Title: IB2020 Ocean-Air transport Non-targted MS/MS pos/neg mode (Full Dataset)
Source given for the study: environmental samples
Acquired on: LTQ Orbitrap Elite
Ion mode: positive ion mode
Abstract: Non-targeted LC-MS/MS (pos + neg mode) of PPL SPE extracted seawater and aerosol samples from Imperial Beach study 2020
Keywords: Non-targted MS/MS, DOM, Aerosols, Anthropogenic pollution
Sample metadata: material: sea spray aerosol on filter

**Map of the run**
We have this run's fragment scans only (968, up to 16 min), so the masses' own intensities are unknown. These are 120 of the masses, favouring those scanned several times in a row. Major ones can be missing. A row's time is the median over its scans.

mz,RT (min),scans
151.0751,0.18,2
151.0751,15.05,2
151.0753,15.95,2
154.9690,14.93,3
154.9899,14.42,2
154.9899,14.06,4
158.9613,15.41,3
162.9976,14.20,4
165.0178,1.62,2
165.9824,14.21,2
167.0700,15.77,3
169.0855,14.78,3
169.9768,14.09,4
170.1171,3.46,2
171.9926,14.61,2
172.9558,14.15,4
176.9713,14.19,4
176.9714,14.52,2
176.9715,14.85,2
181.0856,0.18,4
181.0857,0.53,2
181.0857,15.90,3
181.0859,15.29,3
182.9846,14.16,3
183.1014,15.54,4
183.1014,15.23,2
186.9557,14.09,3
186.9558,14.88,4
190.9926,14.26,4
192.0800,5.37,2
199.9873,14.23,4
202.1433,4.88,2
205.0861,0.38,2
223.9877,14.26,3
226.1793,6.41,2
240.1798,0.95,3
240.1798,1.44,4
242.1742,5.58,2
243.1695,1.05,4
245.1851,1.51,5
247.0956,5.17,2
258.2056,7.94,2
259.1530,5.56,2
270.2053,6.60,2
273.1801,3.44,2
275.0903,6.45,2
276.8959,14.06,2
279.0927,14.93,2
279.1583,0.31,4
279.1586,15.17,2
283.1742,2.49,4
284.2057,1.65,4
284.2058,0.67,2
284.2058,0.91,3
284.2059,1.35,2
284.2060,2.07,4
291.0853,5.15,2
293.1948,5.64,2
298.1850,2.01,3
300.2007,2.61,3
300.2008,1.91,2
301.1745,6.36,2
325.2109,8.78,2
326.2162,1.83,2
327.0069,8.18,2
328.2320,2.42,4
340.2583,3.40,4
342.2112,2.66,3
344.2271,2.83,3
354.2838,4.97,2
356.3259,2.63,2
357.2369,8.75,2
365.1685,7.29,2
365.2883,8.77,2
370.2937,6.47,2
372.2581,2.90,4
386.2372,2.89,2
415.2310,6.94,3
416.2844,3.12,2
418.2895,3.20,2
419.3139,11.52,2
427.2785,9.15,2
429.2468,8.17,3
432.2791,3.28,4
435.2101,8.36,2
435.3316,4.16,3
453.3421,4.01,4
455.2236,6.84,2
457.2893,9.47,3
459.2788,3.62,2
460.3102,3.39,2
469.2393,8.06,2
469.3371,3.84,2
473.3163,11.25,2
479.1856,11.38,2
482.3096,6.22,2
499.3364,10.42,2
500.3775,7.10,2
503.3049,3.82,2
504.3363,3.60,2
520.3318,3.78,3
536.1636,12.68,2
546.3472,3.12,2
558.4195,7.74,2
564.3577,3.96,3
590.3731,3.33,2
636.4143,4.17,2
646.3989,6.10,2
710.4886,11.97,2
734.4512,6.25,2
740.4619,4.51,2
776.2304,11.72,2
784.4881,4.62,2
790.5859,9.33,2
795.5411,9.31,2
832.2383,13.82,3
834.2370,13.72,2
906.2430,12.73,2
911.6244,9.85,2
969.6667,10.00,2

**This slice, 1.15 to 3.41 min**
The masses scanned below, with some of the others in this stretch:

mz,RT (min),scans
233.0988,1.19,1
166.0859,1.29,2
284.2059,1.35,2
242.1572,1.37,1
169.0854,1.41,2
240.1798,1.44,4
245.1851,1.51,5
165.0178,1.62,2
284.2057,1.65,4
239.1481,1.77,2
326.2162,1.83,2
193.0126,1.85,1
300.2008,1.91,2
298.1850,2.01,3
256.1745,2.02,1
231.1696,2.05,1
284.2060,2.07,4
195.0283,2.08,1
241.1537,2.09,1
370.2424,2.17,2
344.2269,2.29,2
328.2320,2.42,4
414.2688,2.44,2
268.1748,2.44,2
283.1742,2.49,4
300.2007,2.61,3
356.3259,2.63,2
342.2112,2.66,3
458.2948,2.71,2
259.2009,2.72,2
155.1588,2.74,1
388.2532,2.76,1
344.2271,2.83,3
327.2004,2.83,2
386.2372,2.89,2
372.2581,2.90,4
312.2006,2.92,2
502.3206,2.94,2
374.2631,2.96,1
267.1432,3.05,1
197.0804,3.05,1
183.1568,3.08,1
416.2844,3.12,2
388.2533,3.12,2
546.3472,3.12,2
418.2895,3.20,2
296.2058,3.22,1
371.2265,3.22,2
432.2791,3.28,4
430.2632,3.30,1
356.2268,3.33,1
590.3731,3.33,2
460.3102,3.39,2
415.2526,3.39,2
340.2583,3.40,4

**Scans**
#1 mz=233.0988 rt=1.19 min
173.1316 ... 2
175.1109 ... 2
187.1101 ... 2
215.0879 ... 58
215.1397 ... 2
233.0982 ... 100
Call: Mass differences fit H2O to 215.0879. Candidate ion formulas, none certain: C14H17OS+ 0.65. The first would be C14H16OS as [M+H]+.

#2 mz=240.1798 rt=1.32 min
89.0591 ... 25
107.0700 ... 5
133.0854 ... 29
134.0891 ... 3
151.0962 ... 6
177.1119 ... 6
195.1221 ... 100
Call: Likely 3,6,9,12-Tetraoxatetradecan-1-ol, CCOCCOCCOCCOCCO (C10H22O5, [M+NH4]+). Confidence 0.72. Likely class: Organooxygen compounds.
Structure candidates for C10H22O5 [M+NH4]+, most likely first:
3,6,9,12-Tetraoxatetradecan-1-ol, CCOCCOCCOCCOCCO: 0.72
not listed: 0.28
Peak assignments:
195.1221 C8H19O5+
177.1119 C8H17O4+
151.0962 C6H15O4+ (piece *OCCOCCOCCO)
107.0700 C4H11O3+ (piece *OCCOCCO)
89.0591 C4H9O2+

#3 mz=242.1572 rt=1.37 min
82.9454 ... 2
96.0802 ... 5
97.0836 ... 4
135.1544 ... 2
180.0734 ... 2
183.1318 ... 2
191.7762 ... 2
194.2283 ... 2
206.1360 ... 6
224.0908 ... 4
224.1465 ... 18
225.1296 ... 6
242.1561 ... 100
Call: Tentative composition C12H21N2O3+. What was isolated is the M+1 isotope of that ion.

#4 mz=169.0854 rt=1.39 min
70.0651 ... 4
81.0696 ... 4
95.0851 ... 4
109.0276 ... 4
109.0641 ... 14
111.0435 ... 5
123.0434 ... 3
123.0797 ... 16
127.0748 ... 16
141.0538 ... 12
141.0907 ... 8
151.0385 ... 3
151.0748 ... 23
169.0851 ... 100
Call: Formula C9H12O3 ([M+H]+), rings plus double bonds: 4. No structure assigned.
Peak assignments:
169.0851 precursor
151.0748 C9H11O2+
141.0907 C8H13O2+
141.0538 C7H9O3+
127.0748 C7H11O2+
123.0797 C8H11O+
123.0434 C7H7O2+
111.0435 C6H7O2+
109.0641 C7H9O+
109.0276 C6H5O2+
95.0851 C7H11+
81.0696 C6H9+

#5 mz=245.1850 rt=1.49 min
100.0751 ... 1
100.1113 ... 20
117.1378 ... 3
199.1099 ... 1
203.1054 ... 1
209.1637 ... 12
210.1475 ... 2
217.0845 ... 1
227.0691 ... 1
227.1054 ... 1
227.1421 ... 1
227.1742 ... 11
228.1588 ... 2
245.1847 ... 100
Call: Likely formula C12H24N2O3 ([M+H]+, ion C12H25N2O3+). Confidence 0.86.
Structure candidates for C12H24N2O3 [M+H]+, most likely first:
6-(6-aminohexylamino)-6-oxohexanoic acid, NCCCCCCNC(=O)CCCCC(=O)O (in silico): 0.19
not listed: 0.81
Peak assignments:
245.1847 precursor
228.1588 C12H22NO3+
227.1742 C12H23N2O2+
210.1475 C12H20NO2+
209.1637 C12H21N2O+
117.1378 C6H17N2+
100.1113 C6H14N+
100.0751 C5H10NO+

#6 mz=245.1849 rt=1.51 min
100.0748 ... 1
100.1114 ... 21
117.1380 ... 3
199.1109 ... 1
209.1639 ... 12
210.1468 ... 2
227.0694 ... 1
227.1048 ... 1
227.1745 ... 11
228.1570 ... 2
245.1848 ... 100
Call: Likely formula C12H24N2O3 ([M+H]+, ion C12H25N2O3+). Confidence 0.86.
Structure candidates for C12H24N2O3 [M+H]+, most likely first:
6-(6-aminohexylamino)-6-oxohexanoic acid, NCCCCCCNC(=O)CCCCC(=O)O (in silico): 0.19
not listed: 0.81
Peak assignments:
245.1848 precursor
227.1745 C12H23N2O2+
209.1639 C12H21N2O+
117.1380 C6H17N2+
100.1114 C6H14N+
100.0748 C5H10NO+

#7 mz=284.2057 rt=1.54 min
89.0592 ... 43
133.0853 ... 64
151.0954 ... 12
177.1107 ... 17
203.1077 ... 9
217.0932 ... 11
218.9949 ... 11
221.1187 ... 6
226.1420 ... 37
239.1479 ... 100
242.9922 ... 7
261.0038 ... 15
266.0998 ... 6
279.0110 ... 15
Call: Likely formula C12H26O6 ([M+NH4]+, ion C12H30NO6+). Confidence 0.83.
Peak assignments:
239.1479 C10H23O6+
151.0954 C6H15O4+
133.0853 C6H13O3+
89.0592 C4H9O2+

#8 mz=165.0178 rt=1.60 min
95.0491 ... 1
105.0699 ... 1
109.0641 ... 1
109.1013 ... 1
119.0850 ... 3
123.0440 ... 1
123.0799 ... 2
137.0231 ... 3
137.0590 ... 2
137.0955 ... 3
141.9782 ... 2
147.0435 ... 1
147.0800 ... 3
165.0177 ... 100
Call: Tentative composition C8H5O4+. This ion alone may not settle the call.

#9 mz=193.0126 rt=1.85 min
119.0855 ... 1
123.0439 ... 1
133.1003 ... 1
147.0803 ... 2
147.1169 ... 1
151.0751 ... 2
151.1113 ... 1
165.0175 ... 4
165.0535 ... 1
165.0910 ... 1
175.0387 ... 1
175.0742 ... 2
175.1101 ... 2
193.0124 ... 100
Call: Tentative composition C9H5O5+. This scan alone may not settle the call.

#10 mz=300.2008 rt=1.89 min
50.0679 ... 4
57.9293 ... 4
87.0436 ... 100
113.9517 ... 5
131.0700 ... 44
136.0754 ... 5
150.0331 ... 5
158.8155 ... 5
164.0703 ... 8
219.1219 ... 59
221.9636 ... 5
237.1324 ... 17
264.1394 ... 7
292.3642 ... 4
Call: [M+NH4]+ of C12H26O7; best candidate, uncertain: Hexaethylene glycol, OCCOCCOCCOCCOCCOCCO. Confidence 0.59.
Structure candidates for C12H26O7 [M+NH4]+, most likely first:
Hexaethylene glycol, OCCOCCOCCOCCOCCOCCO: 0.59
not listed: 0.41
Peak assignments:
237.1324 C10H21O6+
219.1219 C10H19O5+
131.0700 C6H11O3+
87.0436 C4H7O2+

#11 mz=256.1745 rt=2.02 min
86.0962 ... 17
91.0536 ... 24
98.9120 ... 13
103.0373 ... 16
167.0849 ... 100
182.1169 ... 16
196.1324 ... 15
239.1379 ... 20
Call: Tentative composition C10H26NO6+. This ion alone may not settle the call.

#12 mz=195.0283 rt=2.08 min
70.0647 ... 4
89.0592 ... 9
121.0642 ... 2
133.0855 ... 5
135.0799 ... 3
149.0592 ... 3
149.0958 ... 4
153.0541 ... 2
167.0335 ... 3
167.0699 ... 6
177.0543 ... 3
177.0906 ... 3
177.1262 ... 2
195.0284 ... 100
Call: Reads as calcium adduct ion (CaC3H11N2O5+). Confidence 0.51.

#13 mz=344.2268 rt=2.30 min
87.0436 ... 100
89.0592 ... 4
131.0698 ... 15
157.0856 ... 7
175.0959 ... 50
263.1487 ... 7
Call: [M+NH4]+ of C14H30O8; best candidate, uncertain: heptaethylene glycol, OCCOCCOCCOCCOCCOCCOCCO. Confidence 0.67.
Structure candidates for C14H30O8 [M+NH4]+, most likely first:
heptaethylene glycol, OCCOCCOCCOCCOCCOCCOCCO: 0.67
not listed: 0.33
Peak assignments:
175.0959 C8H15O4+
157.0856 C8H13O3+
131.0698 C6H11O3+
89.0592 C4H9O2+
87.0436 C4H7O2+

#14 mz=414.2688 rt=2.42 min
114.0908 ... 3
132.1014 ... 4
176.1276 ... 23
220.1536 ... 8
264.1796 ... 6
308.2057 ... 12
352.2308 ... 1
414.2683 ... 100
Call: Likely formula C18H39NO9 ([M+H]+, ion C18H40NO9+). Confidence 0.82.
Structure candidates for C18H39NO9 [M+H]+, most likely first:
OCCOCCOCCNCCOCCOCCOCCOCCOCCO: 0.19
OCCOCCOCCN(CCOCCOCCO)CCOCCOCCO: 0.11
OCCOCCOCCOCCOCCN(CCOCCO)CCOCCO (in silico): 0.03
not listed: 0.67
Peak assignments:
414.2683 precursor
352.2308 C16H34NO7+
308.2057 C14H30NO6+
264.1796 C12H26NO5+
220.1536 C10H22NO4+
176.1276 C8H18NO3+
132.1014 C6H14NO2+
114.0908 C6H12NO+

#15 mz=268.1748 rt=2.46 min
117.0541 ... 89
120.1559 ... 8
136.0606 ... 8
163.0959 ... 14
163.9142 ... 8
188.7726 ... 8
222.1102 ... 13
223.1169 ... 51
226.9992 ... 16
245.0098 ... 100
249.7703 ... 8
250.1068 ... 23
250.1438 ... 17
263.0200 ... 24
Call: Tentative composition C11H26NO6+. This scan alone may not settle the call.

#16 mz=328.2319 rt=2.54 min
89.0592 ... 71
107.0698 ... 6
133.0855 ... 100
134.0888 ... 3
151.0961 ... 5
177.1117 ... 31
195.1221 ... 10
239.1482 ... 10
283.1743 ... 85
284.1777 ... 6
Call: [M+NH4]+ of C14H30O7; best candidate, uncertain: CCOCCOCCOCCOCCOCCOCCO. Confidence 0.63. Likely class: Organooxygen compounds.
Structure candidates for C14H30O7 [M+NH4]+, most likely first:
CCOCCOCCOCCOCCOCCOCCO: 0.63
not listed: 0.37
Peak assignments:
283.1743 C12H27O7+
239.1482 C10H23O6+
195.1221 C8H19O5+
177.1117 C8H17O4+
151.0961 C6H15O4+
133.0855 C6H13O3+
107.0698 C4H11O3+
89.0592 C4H9O2+

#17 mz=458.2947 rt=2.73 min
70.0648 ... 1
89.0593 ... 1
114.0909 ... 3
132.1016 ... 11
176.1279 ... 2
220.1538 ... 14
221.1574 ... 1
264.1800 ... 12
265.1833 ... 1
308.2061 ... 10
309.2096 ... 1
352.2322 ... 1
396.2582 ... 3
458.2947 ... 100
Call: Likely formula C20H43NO10 ([M+H]+, ion C20H44NO10+). Confidence 0.80.
Structure candidates for C20H43NO10 [M+H]+, most likely first:
OCCOCCOCCOCCNCCOCCOCCOCCOCCOCCO: 0.26
OCCOCCOCCOCCN(CCOCCOCCO)CCOCCOCCO (in silico): 0.03
OCCOCCOCCOCCN(CCOCCO)CCOCCOCCOCCO (in silico): 0.03
not listed: 0.68
Peak assignments:
458.2947 precursor
396.2582 C18H38NO8+
352.2322 C16H34NO7+
308.2061 C14H30NO6+
264.1800 C12H26NO5+
220.1538 C10H22NO4+
176.1279 C8H18NO3+
132.1016 C6H14NO2+
114.0909 C6H12NO+
89.0593 C4H9O2+
70.0648 C4H8N+

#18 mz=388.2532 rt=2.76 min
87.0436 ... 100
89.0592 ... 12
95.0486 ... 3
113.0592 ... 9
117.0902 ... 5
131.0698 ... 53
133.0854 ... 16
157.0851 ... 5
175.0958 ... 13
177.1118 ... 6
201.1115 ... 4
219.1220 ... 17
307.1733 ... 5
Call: [M+NH4]+ of C16H34O9; a weak lead is Octaethylene glycol, OCCOCCOCCOCCOCCOCCOCCOCCO or something close to it. Confidence 0.66. Likely class: Organooxygen compounds.
Structure candidates for C16H34O9 [M+NH4]+, most likely first:
Octaethylene glycol, OCCOCCOCCOCCOCCOCCOCCOCCO: 0.46
not listed: 0.54
Peak assignments:
307.1733 C14H27O7+
201.1115 C10H17O4+
177.1118 C8H17O4+
175.0958 C8H15O4+
157.0851 C8H13O3+
133.0854 C6H13O3+
131.0698 C6H11O3+
117.0902 C6H13O2+
113.0592 C6H9O2+
89.0592 C4H9O2+
87.0436 C4H7O2+

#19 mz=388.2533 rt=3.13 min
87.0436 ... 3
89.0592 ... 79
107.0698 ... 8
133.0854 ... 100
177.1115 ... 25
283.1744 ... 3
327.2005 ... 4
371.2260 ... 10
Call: Likely Octaethylene glycol, OCCOCCOCCOCCOCCOCCOCCOCCO (C16H34O9, [M+NH4]+). Confidence 0.89. Likely class: Organooxygen compounds.
Structure candidates for C16H34O9 [M+NH4]+, most likely first:
Octaethylene glycol, OCCOCCOCCOCCOCCOCCOCCOCCO: 0.89
not listed: 0.11
Peak assignments:
371.2260 C16H35O9+
177.1115 C8H17O4+ (piece *CCOCCOCCOCCO)
133.0854 C6H13O3+ (piece *CCOCCOCCO)
107.0698 C4H11O3+ (piece *OCCOCCO)
89.0592 C4H9O2+ (piece *CCOCCO)

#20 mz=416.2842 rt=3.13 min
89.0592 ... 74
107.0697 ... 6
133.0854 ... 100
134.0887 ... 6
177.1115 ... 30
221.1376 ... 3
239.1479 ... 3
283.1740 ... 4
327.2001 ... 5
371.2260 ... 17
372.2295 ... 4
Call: Likely formula C18H38O9 ([M+NH4]+, ion C18H42NO9+). Confidence 0.84. Likely class: Organooxygen compounds.
Structure candidates for C18H38O9 [M+NH4]+, most likely first:
3,6,9,12,15,18,21,24-octaoxahexacosan-1-ol, CCOCCOCCOCCOCCOCCOCCOCCOCCO: 0.41
not listed: 0.59
Peak assignments:
371.2260 C16H35O9+
327.2001 C14H31O8+
283.1740 C12H27O7+
177.1115 C8H17O4+
133.0854 C6H13O3+
107.0697 C4H11O3+
89.0592 C4H9O2+

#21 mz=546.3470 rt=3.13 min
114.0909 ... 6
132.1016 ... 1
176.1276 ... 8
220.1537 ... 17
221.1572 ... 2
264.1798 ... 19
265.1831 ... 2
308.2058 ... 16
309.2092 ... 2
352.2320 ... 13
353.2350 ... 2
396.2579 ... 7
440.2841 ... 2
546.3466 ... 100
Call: Likely formula C24H51NO12 ([M+H]+, ion C24H52NO12+). Confidence 0.73.
Structure candidates for C24H51NO12 [M+H]+, most likely first:
OCCOCCOCCOCCOCCOCCNCCOCCOCCOCCOCCOCCO: 0.10
OCCOCCOCCOCCNCCOCCOCCOCCOCCOCCOCCOCCO: 0.08
OCCOCCOCCOCCOCCNCCOCCOCCOCCOCCOCCOCCO: 0.05
not listed: 0.77
Peak assignments:
546.3466 precursor
440.2841 C20H42NO9+
396.2579 C18H38NO8+
352.2320 C16H34NO7+
308.2058 C14H30NO6+
264.1798 C12H26NO5+
220.1537 C10H22NO4+
176.1276 C8H18NO3+
132.1016 C6H14NO2+
114.0909 C6H12NO+

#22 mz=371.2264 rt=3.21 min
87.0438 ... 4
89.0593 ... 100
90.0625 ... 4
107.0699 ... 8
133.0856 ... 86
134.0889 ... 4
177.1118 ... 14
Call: [M+H]+ of C16H34O9; best candidate, uncertain: Octaethylene glycol, OCCOCCOCCOCCOCCOCCOCCOCCO. Confidence 0.57. Likely class: Organooxygen compounds.
Structure candidates for C16H34O9 [M+H]+, most likely first:
Octaethylene glycol, OCCOCCOCCOCCOCCOCCOCCOCCO: 0.57
not listed: 0.43
Peak assignments:
177.1118 C8H17O4+
133.0856 C6H13O3+
107.0699 C4H11O3+
89.0593 C4H9O2+

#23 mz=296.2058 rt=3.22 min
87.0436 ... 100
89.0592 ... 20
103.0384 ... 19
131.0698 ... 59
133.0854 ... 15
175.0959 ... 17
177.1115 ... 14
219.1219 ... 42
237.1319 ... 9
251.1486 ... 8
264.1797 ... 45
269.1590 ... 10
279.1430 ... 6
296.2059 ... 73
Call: Tentative composition C13H30NO6+. Confidence 0.65.
Peak assignments:
296.2059 precursor
264.1797 C12H26NO5+
251.1486 C11H23O6+
237.1319 C10H21O6+
219.1219 C10H19O5+
177.1115 C8H17O4+
133.0854 C6H13O3+
131.0698 C6H11O3+
103.0384 C4H7O3+
89.0592 C4H9O2+
87.0436 C4H7O2+

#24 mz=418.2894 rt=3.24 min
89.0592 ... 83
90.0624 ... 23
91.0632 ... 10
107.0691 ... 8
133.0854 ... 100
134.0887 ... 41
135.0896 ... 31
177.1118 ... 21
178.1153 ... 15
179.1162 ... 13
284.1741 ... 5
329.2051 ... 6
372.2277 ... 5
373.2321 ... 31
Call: Mass differences fit C2H7N to 373.2321. Small ions: 133.0854 C6H13O3+, 89.0592 C4H9O2+. Commonly read as 133.0854 (polyethylene glycol unit), 89.0592 (polyethylene glycol unit), though other structures fit.

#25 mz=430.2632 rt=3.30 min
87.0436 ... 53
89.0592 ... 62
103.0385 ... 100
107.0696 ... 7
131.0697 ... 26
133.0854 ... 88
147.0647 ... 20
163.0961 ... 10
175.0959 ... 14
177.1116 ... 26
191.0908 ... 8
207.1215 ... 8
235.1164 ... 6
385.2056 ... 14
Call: [M+NH4]+ of C18H36O10; best candidate, uncertain: CCOC(=O)COCCOCCOCCOCCOCCOCCOCCO. Confidence 0.69. Likely class: Carboxylic acids and derivatives.
Structure candidates for C18H36O10 [M+NH4]+, most likely first:
CCOC(=O)COCCOCCOCCOCCOCCOCCOCCO: 0.69
COC(=O)CCOCCOCCOCCOCCOCCOCCOCCO: 0.05
not listed: 0.26
Peak assignments:
385.2056 C16H33O10+
235.1164 C10H19O6+
207.1215 C9H19O5+
191.0908 C8H15O5+
177.1116 C8H17O4+
175.0959 C8H15O4+
163.0961 C7H15O4+
147.0647 C6H11O4+
133.0854 C6H13O3+
131.0697 C6H11O3+
107.0696 C4H11O3+
103.0385 C4H7O3+
89.0592 C4H9O2+
87.0436 C4H7O2+

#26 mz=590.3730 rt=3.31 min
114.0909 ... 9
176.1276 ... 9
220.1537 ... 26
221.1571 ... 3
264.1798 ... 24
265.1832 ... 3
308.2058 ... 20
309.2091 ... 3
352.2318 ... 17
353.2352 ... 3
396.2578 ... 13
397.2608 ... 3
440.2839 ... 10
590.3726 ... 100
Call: Tentative composition C26H56NO13+. Confidence 0.53.
Structure candidates for C26H55NO13 [M+H]+, most likely first:
OCCOCCOCCOCCOCCOCCNCCOCCOCCOCCOCCOCCOCCO: 0.06
NCCOCCOCCOCCOCCOCCOCCOCCOCCOCCOCCOCCOCCO: 0.05
not listed: 0.89
Peak assignments:
590.3726 precursor
440.2839 C20H42NO9+
396.2578 C18H38NO8+
352.2318 C16H34NO7+
308.2058 C14H30NO6+
264.1798 C12H26NO5+
220.1537 C10H22NO4+
176.1276 C8H18NO3+
114.0909 C6H12NO+

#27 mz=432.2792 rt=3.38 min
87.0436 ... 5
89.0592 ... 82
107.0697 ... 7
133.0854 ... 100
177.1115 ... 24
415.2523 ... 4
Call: Likely Nonaethylene glycol, OCCOCCOCCOCCOCCOCCOCCOCCOCCO (C18H38O10, [M+NH4]+). Confidence 0.88. Likely class: Organooxygen compounds.
Structure candidates for C18H38O10 [M+NH4]+, most likely first:
Nonaethylene glycol, OCCOCCOCCOCCOCCOCCOCCOCCOCCO: 0.88
not listed: 0.12
Peak assignments:
177.1115 C8H17O4+ (piece *CCOCCOCCOCCO)
133.0854 C6H13O3+ (piece *CCOCCOCCO)
107.0697 C4H11O3+ (piece *OCCOCCO)
89.0592 C4H9O2+ (piece *CCOCCO)
87.0436 C4H7O2+

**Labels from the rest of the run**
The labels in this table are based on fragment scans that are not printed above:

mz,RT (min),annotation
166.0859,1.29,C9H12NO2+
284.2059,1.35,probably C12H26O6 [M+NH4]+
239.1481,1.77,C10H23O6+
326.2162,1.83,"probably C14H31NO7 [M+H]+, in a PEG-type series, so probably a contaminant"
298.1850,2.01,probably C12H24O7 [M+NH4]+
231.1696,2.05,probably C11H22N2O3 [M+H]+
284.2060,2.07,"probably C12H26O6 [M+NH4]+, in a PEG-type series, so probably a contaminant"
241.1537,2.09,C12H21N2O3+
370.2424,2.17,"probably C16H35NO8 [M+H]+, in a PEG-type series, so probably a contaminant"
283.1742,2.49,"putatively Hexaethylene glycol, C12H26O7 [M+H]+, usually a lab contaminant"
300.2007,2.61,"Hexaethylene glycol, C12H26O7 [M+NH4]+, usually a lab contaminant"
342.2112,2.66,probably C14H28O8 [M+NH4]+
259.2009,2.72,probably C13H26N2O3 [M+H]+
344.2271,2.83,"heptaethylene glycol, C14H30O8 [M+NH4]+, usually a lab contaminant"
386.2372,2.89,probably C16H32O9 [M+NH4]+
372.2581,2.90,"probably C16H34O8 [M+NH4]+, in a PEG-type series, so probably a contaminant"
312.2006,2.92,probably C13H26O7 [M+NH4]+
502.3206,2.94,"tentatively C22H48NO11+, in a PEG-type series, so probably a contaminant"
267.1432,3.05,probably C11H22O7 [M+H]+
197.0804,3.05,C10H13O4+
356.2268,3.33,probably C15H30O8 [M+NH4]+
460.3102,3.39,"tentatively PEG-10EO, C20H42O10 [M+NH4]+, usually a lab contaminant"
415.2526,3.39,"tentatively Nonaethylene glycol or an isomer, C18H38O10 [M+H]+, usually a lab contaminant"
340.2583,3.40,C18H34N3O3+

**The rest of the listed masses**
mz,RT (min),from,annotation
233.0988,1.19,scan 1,unknown
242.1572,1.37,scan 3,perhaps an isotope peak of C12H21N2O3+
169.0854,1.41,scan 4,probably C9H12O3 [M+H]+
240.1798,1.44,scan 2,"likely 3,6,9,12-Tetraoxatetradecan-1-ol, C10H22O5 [M+NH4]+, usually a lab contaminant"
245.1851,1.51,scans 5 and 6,probably C12H24N2O3 [M+H]+
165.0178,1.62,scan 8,tentatively C8H5O4+
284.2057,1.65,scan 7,probably C12H26O6 [M+NH4]+
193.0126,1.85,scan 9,tentatively C9H5O5+
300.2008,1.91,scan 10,"tentatively Hexaethylene glycol, C12H26O7 [M+NH4]+, usually a lab contaminant"
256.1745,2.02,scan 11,"tentatively C10H26NO6+, in a PEG-type series, so probably a contaminant"
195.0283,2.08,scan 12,probably a calcium adduct ion
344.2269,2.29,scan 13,"tentatively heptaethylene glycol, C14H30O8 [M+NH4]+, usually a lab contaminant"
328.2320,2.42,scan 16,"tentatively CCOCCOCCOCCOCCOCCOCCO, C14H30O7 [M+NH4]+, usually a lab contaminant"
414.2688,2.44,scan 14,"probably C18H39NO9 [M+H]+, in a PEG-type series, so probably a contaminant"
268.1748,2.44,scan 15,tentatively C11H26NO6+
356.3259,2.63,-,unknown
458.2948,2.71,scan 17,"probably C20H43NO10 [M+H]+, in a PEG-type series, so probably a contaminant"
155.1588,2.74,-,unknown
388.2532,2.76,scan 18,"tentatively Octaethylene glycol or an isomer, C16H34O9 [M+NH4]+, usually a lab contaminant"
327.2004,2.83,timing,"probably [M+H]+ of the molecule that gives 344.2271 (heptaethylene glycol), usually a lab contaminant"
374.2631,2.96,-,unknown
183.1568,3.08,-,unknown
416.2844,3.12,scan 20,"probably C18H38O9 [M+NH4]+, in a PEG-type series, so probably a contaminant"
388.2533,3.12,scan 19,"likely Octaethylene glycol, C16H34O9 [M+NH4]+, usually a lab contaminant"
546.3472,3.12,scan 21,"probably C24H51NO12 [M+H]+, in a PEG-type series, so probably a contaminant"
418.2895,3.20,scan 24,unknown
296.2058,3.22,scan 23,tentatively C13H30NO6+
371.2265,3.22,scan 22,"tentatively Octaethylene glycol, C16H34O9 [M+H]+, usually a lab contaminant"
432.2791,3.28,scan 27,"likely Nonaethylene glycol, C18H38O10 [M+NH4]+, usually a lab contaminant"
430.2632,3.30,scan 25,"tentatively CCOC(=O)COCCOCCOCCOCCOCCOCCOCCO, C18H36O10 [M+NH4]+, usually a lab contaminant"
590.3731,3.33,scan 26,"tentatively C26H56NO13+, in a PEG-type series, so probably a contaminant"

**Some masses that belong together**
- At 2.83 min, 2 masses probably come from one molecule, heptaethylene glycol (C14H30O8), usually a lab contaminant: 344.2271 [M+NH4]+ and 327.2004 [M+H]+.